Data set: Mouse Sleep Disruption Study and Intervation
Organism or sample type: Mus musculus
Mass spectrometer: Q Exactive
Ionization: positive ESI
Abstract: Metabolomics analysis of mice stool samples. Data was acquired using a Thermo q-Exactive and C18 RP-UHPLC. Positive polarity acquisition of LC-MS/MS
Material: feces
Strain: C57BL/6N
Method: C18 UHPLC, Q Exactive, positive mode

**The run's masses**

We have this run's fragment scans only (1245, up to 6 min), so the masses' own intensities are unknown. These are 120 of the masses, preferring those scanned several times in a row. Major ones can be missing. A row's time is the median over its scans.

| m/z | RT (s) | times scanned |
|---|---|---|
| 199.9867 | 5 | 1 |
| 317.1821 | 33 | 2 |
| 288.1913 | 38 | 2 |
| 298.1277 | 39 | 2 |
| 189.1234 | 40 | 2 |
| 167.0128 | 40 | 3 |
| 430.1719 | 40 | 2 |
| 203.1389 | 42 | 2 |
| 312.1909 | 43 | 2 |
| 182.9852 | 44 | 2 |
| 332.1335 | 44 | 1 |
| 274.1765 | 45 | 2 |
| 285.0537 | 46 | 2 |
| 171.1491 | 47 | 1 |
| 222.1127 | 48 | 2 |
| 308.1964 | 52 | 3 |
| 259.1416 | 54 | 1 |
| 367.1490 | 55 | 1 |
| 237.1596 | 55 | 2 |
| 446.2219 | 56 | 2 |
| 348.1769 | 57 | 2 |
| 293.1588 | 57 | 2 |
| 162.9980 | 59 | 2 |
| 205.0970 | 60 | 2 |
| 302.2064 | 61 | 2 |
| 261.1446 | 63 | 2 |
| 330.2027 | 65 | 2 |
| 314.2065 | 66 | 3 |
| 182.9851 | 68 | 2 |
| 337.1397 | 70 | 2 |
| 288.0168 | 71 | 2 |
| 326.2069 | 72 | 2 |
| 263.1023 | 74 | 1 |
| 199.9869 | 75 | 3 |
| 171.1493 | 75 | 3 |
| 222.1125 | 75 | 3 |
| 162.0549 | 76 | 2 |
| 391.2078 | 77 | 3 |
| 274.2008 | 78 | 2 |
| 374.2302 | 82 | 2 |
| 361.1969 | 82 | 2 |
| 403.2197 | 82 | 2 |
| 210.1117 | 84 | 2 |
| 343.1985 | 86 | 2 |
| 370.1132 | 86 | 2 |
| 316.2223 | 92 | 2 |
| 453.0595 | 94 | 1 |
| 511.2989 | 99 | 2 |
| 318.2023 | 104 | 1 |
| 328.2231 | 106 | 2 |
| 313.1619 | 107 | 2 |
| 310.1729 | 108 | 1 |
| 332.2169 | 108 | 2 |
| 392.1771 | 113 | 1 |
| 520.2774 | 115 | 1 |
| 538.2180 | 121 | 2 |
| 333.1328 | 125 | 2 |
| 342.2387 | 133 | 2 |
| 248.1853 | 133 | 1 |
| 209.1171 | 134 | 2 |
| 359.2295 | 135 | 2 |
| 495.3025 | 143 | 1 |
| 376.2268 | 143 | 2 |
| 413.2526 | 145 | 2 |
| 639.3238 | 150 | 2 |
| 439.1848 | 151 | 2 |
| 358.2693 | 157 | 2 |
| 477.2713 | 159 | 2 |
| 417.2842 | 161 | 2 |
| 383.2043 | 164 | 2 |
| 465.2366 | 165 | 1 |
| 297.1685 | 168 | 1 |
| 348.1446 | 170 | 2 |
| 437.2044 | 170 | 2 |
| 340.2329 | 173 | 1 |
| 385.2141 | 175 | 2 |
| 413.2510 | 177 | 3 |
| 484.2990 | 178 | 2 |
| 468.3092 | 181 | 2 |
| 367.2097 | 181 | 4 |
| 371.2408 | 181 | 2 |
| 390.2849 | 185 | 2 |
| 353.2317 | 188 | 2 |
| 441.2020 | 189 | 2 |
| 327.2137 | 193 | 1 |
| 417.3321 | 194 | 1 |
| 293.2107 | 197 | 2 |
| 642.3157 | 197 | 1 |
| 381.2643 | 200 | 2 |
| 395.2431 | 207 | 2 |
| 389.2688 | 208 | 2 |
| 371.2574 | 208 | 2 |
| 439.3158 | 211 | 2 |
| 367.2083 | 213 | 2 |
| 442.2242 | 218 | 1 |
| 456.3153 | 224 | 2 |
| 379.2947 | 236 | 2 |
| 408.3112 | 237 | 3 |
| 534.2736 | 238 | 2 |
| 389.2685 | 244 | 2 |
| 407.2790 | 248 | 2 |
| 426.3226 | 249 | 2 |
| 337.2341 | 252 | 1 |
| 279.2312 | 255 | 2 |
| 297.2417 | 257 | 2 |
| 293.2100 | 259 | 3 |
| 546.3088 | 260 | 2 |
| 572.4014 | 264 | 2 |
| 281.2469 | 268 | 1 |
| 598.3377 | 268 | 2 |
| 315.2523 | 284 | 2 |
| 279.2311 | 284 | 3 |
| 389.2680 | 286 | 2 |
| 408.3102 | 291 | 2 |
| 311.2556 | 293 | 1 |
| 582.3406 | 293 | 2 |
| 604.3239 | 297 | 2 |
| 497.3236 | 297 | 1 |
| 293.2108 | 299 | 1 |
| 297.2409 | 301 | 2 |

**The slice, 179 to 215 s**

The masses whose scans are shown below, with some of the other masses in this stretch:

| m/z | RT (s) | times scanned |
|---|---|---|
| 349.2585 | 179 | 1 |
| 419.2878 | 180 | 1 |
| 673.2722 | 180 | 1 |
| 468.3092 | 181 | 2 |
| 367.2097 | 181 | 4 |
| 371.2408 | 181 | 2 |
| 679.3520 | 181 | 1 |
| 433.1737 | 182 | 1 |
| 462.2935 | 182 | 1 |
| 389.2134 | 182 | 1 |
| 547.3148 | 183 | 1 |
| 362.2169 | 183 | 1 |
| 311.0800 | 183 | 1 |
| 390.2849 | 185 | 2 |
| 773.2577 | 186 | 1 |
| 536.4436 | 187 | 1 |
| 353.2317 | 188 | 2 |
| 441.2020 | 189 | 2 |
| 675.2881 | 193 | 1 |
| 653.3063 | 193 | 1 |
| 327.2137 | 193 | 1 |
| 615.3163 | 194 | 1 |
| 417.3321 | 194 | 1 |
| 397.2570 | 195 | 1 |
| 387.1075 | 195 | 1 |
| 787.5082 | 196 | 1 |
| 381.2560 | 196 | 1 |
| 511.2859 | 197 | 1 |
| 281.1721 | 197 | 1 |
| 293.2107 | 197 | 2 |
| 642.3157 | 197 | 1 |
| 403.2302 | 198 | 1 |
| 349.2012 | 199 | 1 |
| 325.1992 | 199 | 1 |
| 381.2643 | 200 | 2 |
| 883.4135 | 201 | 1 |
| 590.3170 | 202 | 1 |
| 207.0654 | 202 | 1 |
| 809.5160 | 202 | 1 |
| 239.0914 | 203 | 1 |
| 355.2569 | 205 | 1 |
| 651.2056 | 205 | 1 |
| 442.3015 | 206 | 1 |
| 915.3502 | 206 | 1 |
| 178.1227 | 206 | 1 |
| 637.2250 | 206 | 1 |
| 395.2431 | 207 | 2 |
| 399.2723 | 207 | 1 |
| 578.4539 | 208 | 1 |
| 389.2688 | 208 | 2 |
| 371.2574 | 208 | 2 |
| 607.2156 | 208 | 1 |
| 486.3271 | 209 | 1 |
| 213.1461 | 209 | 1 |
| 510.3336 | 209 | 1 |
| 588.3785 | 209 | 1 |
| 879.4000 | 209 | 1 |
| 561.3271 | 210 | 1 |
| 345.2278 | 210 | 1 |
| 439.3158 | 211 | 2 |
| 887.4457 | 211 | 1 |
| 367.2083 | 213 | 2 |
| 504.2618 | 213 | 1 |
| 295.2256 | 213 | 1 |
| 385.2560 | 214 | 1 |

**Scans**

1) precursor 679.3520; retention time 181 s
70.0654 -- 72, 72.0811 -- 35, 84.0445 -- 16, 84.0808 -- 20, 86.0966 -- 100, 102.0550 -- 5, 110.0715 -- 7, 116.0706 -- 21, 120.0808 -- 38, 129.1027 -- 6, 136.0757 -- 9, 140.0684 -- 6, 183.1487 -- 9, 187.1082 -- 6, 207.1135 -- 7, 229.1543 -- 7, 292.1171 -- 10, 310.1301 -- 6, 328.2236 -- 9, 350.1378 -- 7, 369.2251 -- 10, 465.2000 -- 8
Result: By mass alone: 129.1027 C6H13N2O+, 120.0808 C8H10N+, 116.0706 C5H10NO2+, 102.0550 C4H8NO2+, 86.0966 C5H12N+, 84.0808 C5H10N+, 84.0445 C4H6NO+, 72.0811 C4H10N+, 70.0654 C4H8N+. Formula: undetermined. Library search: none.

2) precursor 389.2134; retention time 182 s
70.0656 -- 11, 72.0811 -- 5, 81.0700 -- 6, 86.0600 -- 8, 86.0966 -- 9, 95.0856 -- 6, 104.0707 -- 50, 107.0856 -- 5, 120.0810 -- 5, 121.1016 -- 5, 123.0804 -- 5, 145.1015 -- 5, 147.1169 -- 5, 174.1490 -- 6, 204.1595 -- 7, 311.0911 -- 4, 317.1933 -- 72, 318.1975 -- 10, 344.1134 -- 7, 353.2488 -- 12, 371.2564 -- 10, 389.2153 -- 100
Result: By mass alone: 147.1169 C11H15+, 145.1015 C11H13+, 121.1016 C9H13+, 120.0810 C8H10N+, 107.0856 C8H11+, 104.0707 C4H10NO2+, 95.0856 C7H11+, 86.0966 C5H12N+, 86.0600 C4H8NO+, 81.0700 C6H9+, 72.0811 C4H10N+, 70.0656 C4H8N+. Formula: undetermined. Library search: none.

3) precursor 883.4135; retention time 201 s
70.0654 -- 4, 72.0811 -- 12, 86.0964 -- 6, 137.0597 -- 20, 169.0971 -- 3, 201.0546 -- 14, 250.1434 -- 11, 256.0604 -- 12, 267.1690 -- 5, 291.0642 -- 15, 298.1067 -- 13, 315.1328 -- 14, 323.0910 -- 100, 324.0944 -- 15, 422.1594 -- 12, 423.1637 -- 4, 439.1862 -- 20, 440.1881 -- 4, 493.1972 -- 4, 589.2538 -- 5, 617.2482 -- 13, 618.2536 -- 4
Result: By mass alone: 86.0964 C5H12N+, 72.0811 C4H10N+. Formula: undetermined. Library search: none.

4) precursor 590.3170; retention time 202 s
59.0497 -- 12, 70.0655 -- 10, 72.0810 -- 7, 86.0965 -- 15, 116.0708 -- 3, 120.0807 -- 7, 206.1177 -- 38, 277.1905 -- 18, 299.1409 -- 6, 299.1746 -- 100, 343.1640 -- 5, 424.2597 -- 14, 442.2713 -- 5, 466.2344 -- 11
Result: By mass alone: 120.0807 C8H10N+, 86.0965 C5H12N+, 72.0810 C4H10N+, 70.0655 C4H8N+, 59.0497 C3H7O+. Formula: undetermined. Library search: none.

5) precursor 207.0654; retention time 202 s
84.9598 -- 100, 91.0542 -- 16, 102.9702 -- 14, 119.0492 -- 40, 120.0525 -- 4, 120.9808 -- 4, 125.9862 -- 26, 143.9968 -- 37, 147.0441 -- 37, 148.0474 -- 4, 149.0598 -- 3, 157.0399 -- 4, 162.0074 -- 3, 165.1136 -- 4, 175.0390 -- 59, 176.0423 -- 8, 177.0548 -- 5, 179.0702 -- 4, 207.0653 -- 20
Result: The ion is C11H11O4+. Possibly formed in the source. Some main peaks are unassigned, so the spectrum may be mixed.

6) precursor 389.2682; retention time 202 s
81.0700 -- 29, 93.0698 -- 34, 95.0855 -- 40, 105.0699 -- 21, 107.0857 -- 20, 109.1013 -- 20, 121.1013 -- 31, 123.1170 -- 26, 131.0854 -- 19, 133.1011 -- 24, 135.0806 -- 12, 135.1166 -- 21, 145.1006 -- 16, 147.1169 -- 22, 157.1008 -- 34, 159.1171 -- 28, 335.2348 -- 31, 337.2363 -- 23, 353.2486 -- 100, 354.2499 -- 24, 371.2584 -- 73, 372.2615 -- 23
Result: Losses from the precursor: H2O to 371.2584, 2 H2O to 353.2486. By mass alone: 159.1171 C12H15+, 157.1008 C12H13+, 147.1169 C11H15+, 145.1006 C11H13+, 135.1166 C10H15+, 133.1011 C10H13+, 131.0854 C10H11+, 123.1170 C9H15+, 121.1013 C9H13+, 109.1013 C8H13+, 107.0857 C8H11+, 105.0699 C8H9+, 95.0855 C7H11+, 93.0698 C7H9+, 81.0700 C6H9+. Formula: undetermined. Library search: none.

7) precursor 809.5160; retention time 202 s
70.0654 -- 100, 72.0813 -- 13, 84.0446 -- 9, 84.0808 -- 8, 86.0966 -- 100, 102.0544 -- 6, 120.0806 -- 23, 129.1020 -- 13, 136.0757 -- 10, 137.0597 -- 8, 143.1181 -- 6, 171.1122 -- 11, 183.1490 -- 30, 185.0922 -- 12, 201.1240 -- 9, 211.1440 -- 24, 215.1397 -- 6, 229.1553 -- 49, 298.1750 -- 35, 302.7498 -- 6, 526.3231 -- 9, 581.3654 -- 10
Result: Ion C39H69N8O10+, likely [M+H]+ of C39H68N8O10; structure open. This scan alone may not settle the call. (p = 0.84).
Annotated peaks:
m/z 526.3231 C25H44N5O7+
m/z 298.1750 C14H24N3O4+
m/z 229.1553 C11H21N2O3+
m/z 215.1397 C10H19N2O3+
m/z 211.1440 C11H19N2O2+
m/z 201.1240 C9H17N2O3+
m/z 185.0922 C8H13N2O3+
m/z 183.1490 C10H19N2O+
m/z 171.1122 C8H15N2O2+
m/z 143.1181 C7H15N2O+
m/z 137.0597 C8H9O2+
m/z 136.0757 C8H10NO+
m/z 129.1020 C6H13N2O+
m/z 120.0806 C8H10N+
m/z 102.0544 C4H8NO2+
m/z 86.0966 C5H12N+
m/z 84.0808 C5H10N+
m/z 84.0446 C4H6NO+
m/z 72.0813 C4H10N+
m/z 70.0654 C4H8N+

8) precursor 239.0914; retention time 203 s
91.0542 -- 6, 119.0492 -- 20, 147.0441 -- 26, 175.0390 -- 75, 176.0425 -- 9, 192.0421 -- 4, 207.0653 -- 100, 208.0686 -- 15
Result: [M+H]+ of C12H14O5, probably Methyl sinapate, COC(=O)C=Cc1cc(OC)c(O)c(OC)c1. (p = 0.76). Likely class: Cinnamic acids and derivatives.
Annotated peaks:
m/z 207.0653 C11H11O4+ loss of CH4O
m/z 175.0390 C10H7O3+
m/z 147.0441 C9H7O2+ coumaroyl acylium
m/z 119.0492 C8H7O+
m/z 91.0542 C7H7+ benzyl/tropylium
Possible structures for C12H14O5 [M+H]+ (probability):
Methyl sinapate, COC(=O)C=Cc1cc(OC)c(O)c(OC)c1, p=0.76
methyl 5-hydroxy-4-methoxy-2-(1-methoxyethenyl)benzoate, C=C(OC)c1cc(OC)c(O)cc1C(=O)OC, p=0.07
other, p=0.17

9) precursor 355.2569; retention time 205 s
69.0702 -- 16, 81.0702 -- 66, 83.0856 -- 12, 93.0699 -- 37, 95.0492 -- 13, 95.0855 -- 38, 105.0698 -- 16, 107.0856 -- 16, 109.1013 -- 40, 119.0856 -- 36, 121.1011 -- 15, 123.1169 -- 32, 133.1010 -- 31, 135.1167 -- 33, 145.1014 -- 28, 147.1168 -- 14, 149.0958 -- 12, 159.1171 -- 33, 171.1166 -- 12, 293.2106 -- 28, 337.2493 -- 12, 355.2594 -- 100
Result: Best ion formula, uncertain: C19H35N2O4+. This scan alone may not settle the call. (p = 0.84).
Annotated peaks:
m/z 355.2594 C19H35N2O4+ (precursor)
m/z 337.2493 C19H33N2O3+ loss of H2O
m/z 293.2106 C18H29O3+ loss of CH6N2O
m/z 171.1166 C13H15+
m/z 159.1171 C12H15+
m/z 149.0958 C10H13O+
m/z 147.1168 C11H15+
m/z 145.1014 C11H13+
m/z 135.1167 C10H15+
m/z 133.1010 C10H13+
m/z 123.1169 C9H15+
m/z 121.1011 C9H13+
m/z 119.0856 C9H11+
m/z 109.1013 C8H13+
m/z 107.0856 C8H11+
m/z 105.0698 C8H9+
m/z 95.0855 C7H11+
m/z 95.0492 C6H7O+
m/z 93.0699 C7H9+
m/z 83.0856 C6H11+
m/z 81.0702 C6H9+
m/z 69.0702 C5H9+

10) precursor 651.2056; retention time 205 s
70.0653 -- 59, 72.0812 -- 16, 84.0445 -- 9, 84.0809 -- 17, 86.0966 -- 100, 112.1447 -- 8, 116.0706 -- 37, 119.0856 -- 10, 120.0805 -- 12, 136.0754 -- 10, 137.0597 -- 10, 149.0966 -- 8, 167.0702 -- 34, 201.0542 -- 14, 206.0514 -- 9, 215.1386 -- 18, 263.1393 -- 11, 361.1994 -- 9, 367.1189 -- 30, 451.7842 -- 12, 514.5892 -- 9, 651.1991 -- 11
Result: By mass alone: 149.0966 C10H13O+, 120.0805 C8H10N+, 119.0856 C9H11+, 116.0706 C5H10NO2+, 86.0966 C5H12N+, 84.0809 C5H10N+, 84.0445 C4H6NO+, 72.0812 C4H10N+, 70.0653 C4H8N+. Formula: undetermined. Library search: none.

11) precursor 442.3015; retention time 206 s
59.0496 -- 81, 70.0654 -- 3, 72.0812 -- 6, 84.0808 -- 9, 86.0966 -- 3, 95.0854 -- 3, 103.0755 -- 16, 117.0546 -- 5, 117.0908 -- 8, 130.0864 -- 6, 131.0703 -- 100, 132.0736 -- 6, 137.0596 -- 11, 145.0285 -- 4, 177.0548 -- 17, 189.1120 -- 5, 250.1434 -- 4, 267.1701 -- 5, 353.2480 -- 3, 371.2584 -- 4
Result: Best ion formula, uncertain: C20H44NO9+. (p = 0.50).
Annotated peaks:
m/z 189.1120 C9H17O4+
m/z 177.0548 C10H9O3+
m/z 137.0596 C8H9O2+
m/z 131.0703 C6H11O3+
m/z 117.0908 C6H13O2+
m/z 117.0546 C5H9O3+
m/z 103.0755 C5H11O2+
m/z 59.0496 C3H7O+

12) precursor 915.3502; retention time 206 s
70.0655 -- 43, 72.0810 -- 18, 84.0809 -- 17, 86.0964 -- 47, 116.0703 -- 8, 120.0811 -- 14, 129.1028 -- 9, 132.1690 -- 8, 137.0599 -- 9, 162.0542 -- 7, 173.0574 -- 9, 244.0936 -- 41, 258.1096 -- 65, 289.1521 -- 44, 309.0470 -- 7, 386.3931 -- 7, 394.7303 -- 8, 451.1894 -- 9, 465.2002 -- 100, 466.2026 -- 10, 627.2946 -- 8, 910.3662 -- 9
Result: By mass alone: 129.1028 C6H13N2O+, 120.0811 C8H10N+, 116.0703 C5H10NO2+, 86.0964 C5H12N+, 84.0809 C5H10N+, 72.0810 C4H10N+, 70.0655 C4H8N+. Formula: undetermined. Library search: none.

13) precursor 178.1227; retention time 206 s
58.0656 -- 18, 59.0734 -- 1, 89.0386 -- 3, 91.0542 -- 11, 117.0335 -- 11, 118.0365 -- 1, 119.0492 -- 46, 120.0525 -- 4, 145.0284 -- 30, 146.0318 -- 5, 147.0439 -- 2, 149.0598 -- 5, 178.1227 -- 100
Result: Ion C11H16NO+, likely [M]+ of C11H16NO; structure open. (p = 0.83).
Annotated peaks:
m/z 178.1227 C11H16NO+ (precursor)
m/z 119.0492 C8H7O+ loss of C3H9N
m/z 91.0542 C7H7+ loss of C4H9NO
m/z 89.0386 C7H5+ loss of C4H11NO
m/z 58.0656 C3H8N+
Possible structures for C11H16NO [M]+ (probability):
(3-formylphenyl)methyl-trimethylazanium, C[N+](C)(C)Cc1cccc(C=O)c1, p=0.22
trimethyl(phenacyl)azanium, C[N+](C)(C)CC(=O)c1ccccc1, p=0.17
(2-formylphenyl)methyl-trimethylazanium, C[N+](C)(C)Cc1ccccc1C=O, p=0.10
(4-formylphenyl)methyl-trimethylazanium, C[N+](C)(C)Cc1ccc(C=O)cc1, p=0.04
other, p=0.47

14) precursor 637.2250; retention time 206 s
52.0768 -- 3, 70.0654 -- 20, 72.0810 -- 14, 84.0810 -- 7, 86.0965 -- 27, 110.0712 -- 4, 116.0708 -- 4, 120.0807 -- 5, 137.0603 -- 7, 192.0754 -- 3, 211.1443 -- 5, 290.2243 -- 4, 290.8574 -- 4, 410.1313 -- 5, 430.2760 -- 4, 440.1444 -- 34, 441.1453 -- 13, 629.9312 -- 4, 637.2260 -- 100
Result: By mass alone: 120.0807 C8H10N+, 116.0708 C5H10NO2+, 86.0965 C5H12N+, 84.0810 C5H10N+, 72.0810 C4H10N+, 70.0654 C4H8N+. Formula: undetermined. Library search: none.

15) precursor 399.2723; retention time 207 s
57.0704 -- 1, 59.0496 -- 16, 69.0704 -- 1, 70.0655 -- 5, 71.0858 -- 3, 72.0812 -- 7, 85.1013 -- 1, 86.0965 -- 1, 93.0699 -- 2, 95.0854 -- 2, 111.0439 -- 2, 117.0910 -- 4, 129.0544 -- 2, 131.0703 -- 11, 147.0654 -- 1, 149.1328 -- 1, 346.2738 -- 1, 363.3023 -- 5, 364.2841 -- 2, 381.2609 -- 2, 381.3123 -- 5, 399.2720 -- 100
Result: Losses from the precursor: H2O to 381.2609. By mass alone: 149.1328 C11H17+, 95.0854 C7H11+, 93.0699 C7H9+, 86.0965 C5H12N+, 85.1013 C6H13+, 72.0812 C4H10N+, 71.0858 C5H11+, 70.0655 C4H8N+, 69.0704 C5H9+, 59.0496 C3H7O+, 57.0704 C4H9+. Formula: undetermined. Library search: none.

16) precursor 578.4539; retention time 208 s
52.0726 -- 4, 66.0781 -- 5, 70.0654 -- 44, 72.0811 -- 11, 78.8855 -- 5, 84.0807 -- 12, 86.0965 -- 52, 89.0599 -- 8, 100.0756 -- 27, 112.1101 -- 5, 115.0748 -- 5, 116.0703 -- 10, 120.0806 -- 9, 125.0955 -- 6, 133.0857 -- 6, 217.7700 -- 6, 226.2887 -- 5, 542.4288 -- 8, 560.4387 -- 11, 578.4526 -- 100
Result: Ion C33H60N3O5+, likely [M+H]+ of C33H59N3O5; structure open. This scan alone may not settle the call. (p = 0.79).
Annotated peaks:
m/z 578.4526 C33H60N3O5+ (precursor)
m/z 560.4387 C33H58N3O4+ loss of H2O
m/z 542.4288 C33H56N3O3+ loss of 2 H2O
m/z 125.0955 C8H13O+
m/z 120.0806 C8H10N+
m/z 116.0703 C5H10NO2+
m/z 115.0748 C6H11O2+
m/z 100.0756 C5H10NO+
m/z 86.0965 C5H12N+
m/z 84.0807 C5H10N+
m/z 72.0811 C4H10N+
m/z 70.0654 C4H8N+
Possible structures for C33H59N3O5 [M+H]+ (probability):
CC(=O)NCCCCNCCCNC(=O)CCC(C)C1CCC2C3C(O)C(O)C4CC(O)CCC4(C)C3CCC12C, p=0.16
N-acetyl-spermidine-CA, CC(=O)NCCCCNCCCNC(=O)CCC(C)C1CCC2C3C(O)CC4CC(O)CCC4(C)C3CC(O)C12C, p=0.12
CC(=O)NCCCNCCCCNC(=O)CCC(C)C1CCC2C3C(O)CC4CC(O)CCC4(C)C3CC(O)C12C (in silico), p=0.03
other, p=0.69

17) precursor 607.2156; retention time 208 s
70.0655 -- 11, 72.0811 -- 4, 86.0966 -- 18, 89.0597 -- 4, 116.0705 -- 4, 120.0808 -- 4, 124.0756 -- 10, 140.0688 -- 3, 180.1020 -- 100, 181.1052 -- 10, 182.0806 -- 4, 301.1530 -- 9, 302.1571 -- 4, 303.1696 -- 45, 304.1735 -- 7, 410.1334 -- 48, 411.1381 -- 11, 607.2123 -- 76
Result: By mass alone: 86.0966 C5H12N+, 70.0655 C4H8N+. Formula: undetermined. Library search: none.

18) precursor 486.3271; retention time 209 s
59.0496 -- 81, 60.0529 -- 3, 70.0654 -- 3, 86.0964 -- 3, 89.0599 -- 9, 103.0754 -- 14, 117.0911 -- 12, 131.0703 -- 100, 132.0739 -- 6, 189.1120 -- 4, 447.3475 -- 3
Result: By mass alone: 89.0599 C4H9O2+, 59.0496 C3H7O+. Ranked ion formulas (unconfirmed): C22H48NO10+ 0.29. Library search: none.

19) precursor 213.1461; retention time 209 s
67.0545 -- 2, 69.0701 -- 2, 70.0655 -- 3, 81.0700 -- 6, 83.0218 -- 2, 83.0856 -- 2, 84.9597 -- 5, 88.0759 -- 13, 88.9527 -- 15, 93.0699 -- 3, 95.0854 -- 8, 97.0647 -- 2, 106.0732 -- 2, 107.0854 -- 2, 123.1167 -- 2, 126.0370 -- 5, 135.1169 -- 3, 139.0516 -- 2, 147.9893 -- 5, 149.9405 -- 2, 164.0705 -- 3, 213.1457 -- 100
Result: Formula: undetermined. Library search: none.

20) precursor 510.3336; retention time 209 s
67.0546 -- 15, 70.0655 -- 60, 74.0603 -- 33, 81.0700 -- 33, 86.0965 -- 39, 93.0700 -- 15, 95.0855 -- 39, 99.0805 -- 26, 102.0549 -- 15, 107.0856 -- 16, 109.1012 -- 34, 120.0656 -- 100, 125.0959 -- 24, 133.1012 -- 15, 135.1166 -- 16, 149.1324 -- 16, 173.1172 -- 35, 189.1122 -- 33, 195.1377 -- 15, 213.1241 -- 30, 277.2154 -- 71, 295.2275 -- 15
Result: By mass alone: 149.1324 C11H17+, 135.1166 C10H15+, 133.1012 C10H13+, 120.0656 C4H10NO3+, 109.1012 C8H13+, 107.0856 C8H11+, 102.0549 C4H8NO2+, 95.0855 C7H11+, 93.0700 C7H9+, 86.0965 C5H12N+, 81.0700 C6H9+, 74.0603 C3H8NO+, 70.0655 C4H8N+, 67.0546 C5H7+. Ranked ion formulas (unconfirmed): C28H49NO5P+ 0.21. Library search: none.

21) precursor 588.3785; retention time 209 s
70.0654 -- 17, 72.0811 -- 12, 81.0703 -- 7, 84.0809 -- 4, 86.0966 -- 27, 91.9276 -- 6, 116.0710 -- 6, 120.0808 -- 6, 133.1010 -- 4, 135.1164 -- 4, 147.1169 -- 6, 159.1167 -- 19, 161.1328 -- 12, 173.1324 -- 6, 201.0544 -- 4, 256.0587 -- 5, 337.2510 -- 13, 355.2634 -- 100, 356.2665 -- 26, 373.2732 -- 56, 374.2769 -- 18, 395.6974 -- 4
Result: By mass alone: 173.1324 C13H17+, 161.1328 C12H17+, 159.1167 C12H15+, 147.1169 C11H15+, 120.0808 C8H10N+, 116.0710 C5H10NO2+, 86.0966 C5H12N+, 81.0703 C6H9+, 72.0811 C4H10N+, 70.0654 C4H8N+. Formula: undetermined. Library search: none.

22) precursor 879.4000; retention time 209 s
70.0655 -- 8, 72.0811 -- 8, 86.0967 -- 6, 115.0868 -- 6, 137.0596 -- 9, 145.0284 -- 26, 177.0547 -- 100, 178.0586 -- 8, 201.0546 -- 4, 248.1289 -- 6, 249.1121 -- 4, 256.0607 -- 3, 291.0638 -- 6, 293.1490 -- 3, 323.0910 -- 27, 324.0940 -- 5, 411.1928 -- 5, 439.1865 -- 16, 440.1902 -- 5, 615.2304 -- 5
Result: By mass alone: 115.0868 C5H11N2O+, 86.0967 C5H12N+, 72.0811 C4H10N+, 70.0655 C4H8N+. Formula: undetermined. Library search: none.

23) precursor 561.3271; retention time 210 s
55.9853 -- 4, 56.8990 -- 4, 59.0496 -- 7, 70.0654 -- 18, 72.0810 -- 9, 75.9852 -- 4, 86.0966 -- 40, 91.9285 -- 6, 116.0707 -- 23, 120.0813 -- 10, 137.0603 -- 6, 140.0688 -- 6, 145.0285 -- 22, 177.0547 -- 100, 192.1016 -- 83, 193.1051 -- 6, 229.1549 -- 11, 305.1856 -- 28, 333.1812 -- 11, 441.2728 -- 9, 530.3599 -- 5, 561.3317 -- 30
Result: By mass alone: 120.0813 C8H10N+, 116.0707 C5H10NO2+, 86.0966 C5H12N+, 72.0810 C4H10N+, 70.0654 C4H8N+, 59.0496 C3H7O+. Formula: undetermined. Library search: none.

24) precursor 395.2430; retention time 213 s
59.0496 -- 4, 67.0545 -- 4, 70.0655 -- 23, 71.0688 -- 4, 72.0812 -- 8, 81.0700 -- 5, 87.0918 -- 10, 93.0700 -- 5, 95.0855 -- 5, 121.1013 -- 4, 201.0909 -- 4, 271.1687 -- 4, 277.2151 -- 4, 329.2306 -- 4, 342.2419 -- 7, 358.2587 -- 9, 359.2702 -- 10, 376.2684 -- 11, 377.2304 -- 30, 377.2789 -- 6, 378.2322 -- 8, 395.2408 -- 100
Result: By mass alone: 121.1013 C9H13+, 95.0855 C7H11+, 93.0700 C7H9+, 87.0918 C4H11N2+, 81.0700 C6H9+, 72.0812 C4H10N+, 70.0655 C4H8N+, 67.0545 C5H7+, 59.0496 C3H7O+. Formula: undetermined. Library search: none.

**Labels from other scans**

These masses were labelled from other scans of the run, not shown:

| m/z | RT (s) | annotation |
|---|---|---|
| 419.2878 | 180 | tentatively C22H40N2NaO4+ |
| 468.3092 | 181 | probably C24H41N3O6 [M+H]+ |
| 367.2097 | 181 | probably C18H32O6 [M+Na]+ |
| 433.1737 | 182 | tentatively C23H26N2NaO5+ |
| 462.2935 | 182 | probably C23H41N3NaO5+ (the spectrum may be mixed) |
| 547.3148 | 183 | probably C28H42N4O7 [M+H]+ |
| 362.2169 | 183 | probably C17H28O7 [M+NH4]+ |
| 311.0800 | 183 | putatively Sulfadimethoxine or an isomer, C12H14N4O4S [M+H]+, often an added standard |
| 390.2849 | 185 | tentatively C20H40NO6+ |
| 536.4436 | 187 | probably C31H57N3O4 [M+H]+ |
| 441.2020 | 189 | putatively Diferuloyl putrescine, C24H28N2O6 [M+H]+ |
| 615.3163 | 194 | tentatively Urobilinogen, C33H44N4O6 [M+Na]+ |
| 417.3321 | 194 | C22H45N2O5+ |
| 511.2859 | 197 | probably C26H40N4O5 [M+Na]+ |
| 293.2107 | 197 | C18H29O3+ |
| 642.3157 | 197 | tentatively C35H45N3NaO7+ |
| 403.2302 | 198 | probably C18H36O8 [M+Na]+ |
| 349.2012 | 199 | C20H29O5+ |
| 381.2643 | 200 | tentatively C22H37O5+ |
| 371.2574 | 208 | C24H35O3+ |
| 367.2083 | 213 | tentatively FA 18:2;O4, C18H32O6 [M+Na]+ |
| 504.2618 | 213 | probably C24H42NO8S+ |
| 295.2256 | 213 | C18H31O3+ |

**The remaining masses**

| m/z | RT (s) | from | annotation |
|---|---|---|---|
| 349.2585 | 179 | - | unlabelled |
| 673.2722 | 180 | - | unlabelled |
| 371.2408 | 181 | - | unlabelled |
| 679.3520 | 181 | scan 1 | unlabelled |
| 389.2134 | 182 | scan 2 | unlabelled |
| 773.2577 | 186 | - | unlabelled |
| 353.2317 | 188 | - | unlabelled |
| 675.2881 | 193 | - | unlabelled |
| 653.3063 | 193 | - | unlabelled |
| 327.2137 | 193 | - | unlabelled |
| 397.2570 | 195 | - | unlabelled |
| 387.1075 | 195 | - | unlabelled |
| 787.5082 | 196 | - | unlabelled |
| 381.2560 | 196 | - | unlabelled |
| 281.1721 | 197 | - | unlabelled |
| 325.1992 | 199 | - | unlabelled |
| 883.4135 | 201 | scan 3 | unlabelled |
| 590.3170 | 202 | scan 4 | unlabelled |
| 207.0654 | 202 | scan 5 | probably C11H11O4+ (the spectrum may be mixed) |
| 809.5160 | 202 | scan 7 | probably C39H68N8O10 [M+H]+ |
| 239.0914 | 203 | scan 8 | likely Methyl sinapate, C12H14O5 [M+H]+ |
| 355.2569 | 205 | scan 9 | tentatively C19H35N2O4+ |
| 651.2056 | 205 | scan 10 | unlabelled |
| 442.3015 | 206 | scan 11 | tentatively C20H44NO9+, in a PEG-type series, so probably a contaminant |
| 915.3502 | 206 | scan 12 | unlabelled |
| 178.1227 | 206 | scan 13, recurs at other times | probably C11H16NO [M]+ (perhaps background, or a peak's tail) |
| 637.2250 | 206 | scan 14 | unlabelled |
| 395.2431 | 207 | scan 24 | unlabelled |
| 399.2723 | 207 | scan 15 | unlabelled |
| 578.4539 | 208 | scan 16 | probably C33H59N3O5 [M+H]+ |
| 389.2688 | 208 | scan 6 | unlabelled |
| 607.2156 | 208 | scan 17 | unlabelled |
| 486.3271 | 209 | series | likely a PEG-type polymer or detergent, in a series 44.026 Da apart in neutral mass |
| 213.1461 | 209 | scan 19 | unlabelled |
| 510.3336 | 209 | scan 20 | unlabelled |
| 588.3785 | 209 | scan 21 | unlabelled |
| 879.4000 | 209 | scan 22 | unlabelled |
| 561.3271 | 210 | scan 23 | unlabelled |
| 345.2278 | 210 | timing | probably [M+H]+ of the molecule that gives 367.2083 (tentatively FA 18:2;O4) |
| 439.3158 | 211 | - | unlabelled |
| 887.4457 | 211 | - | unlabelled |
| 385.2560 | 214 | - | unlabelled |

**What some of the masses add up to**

- At 213 s, 2 masses probably come from one molecule, tentatively FA 18:2;O4 (C18H32O6): 367.2083 [M+Na]+ and 345.2278 [M+H]+.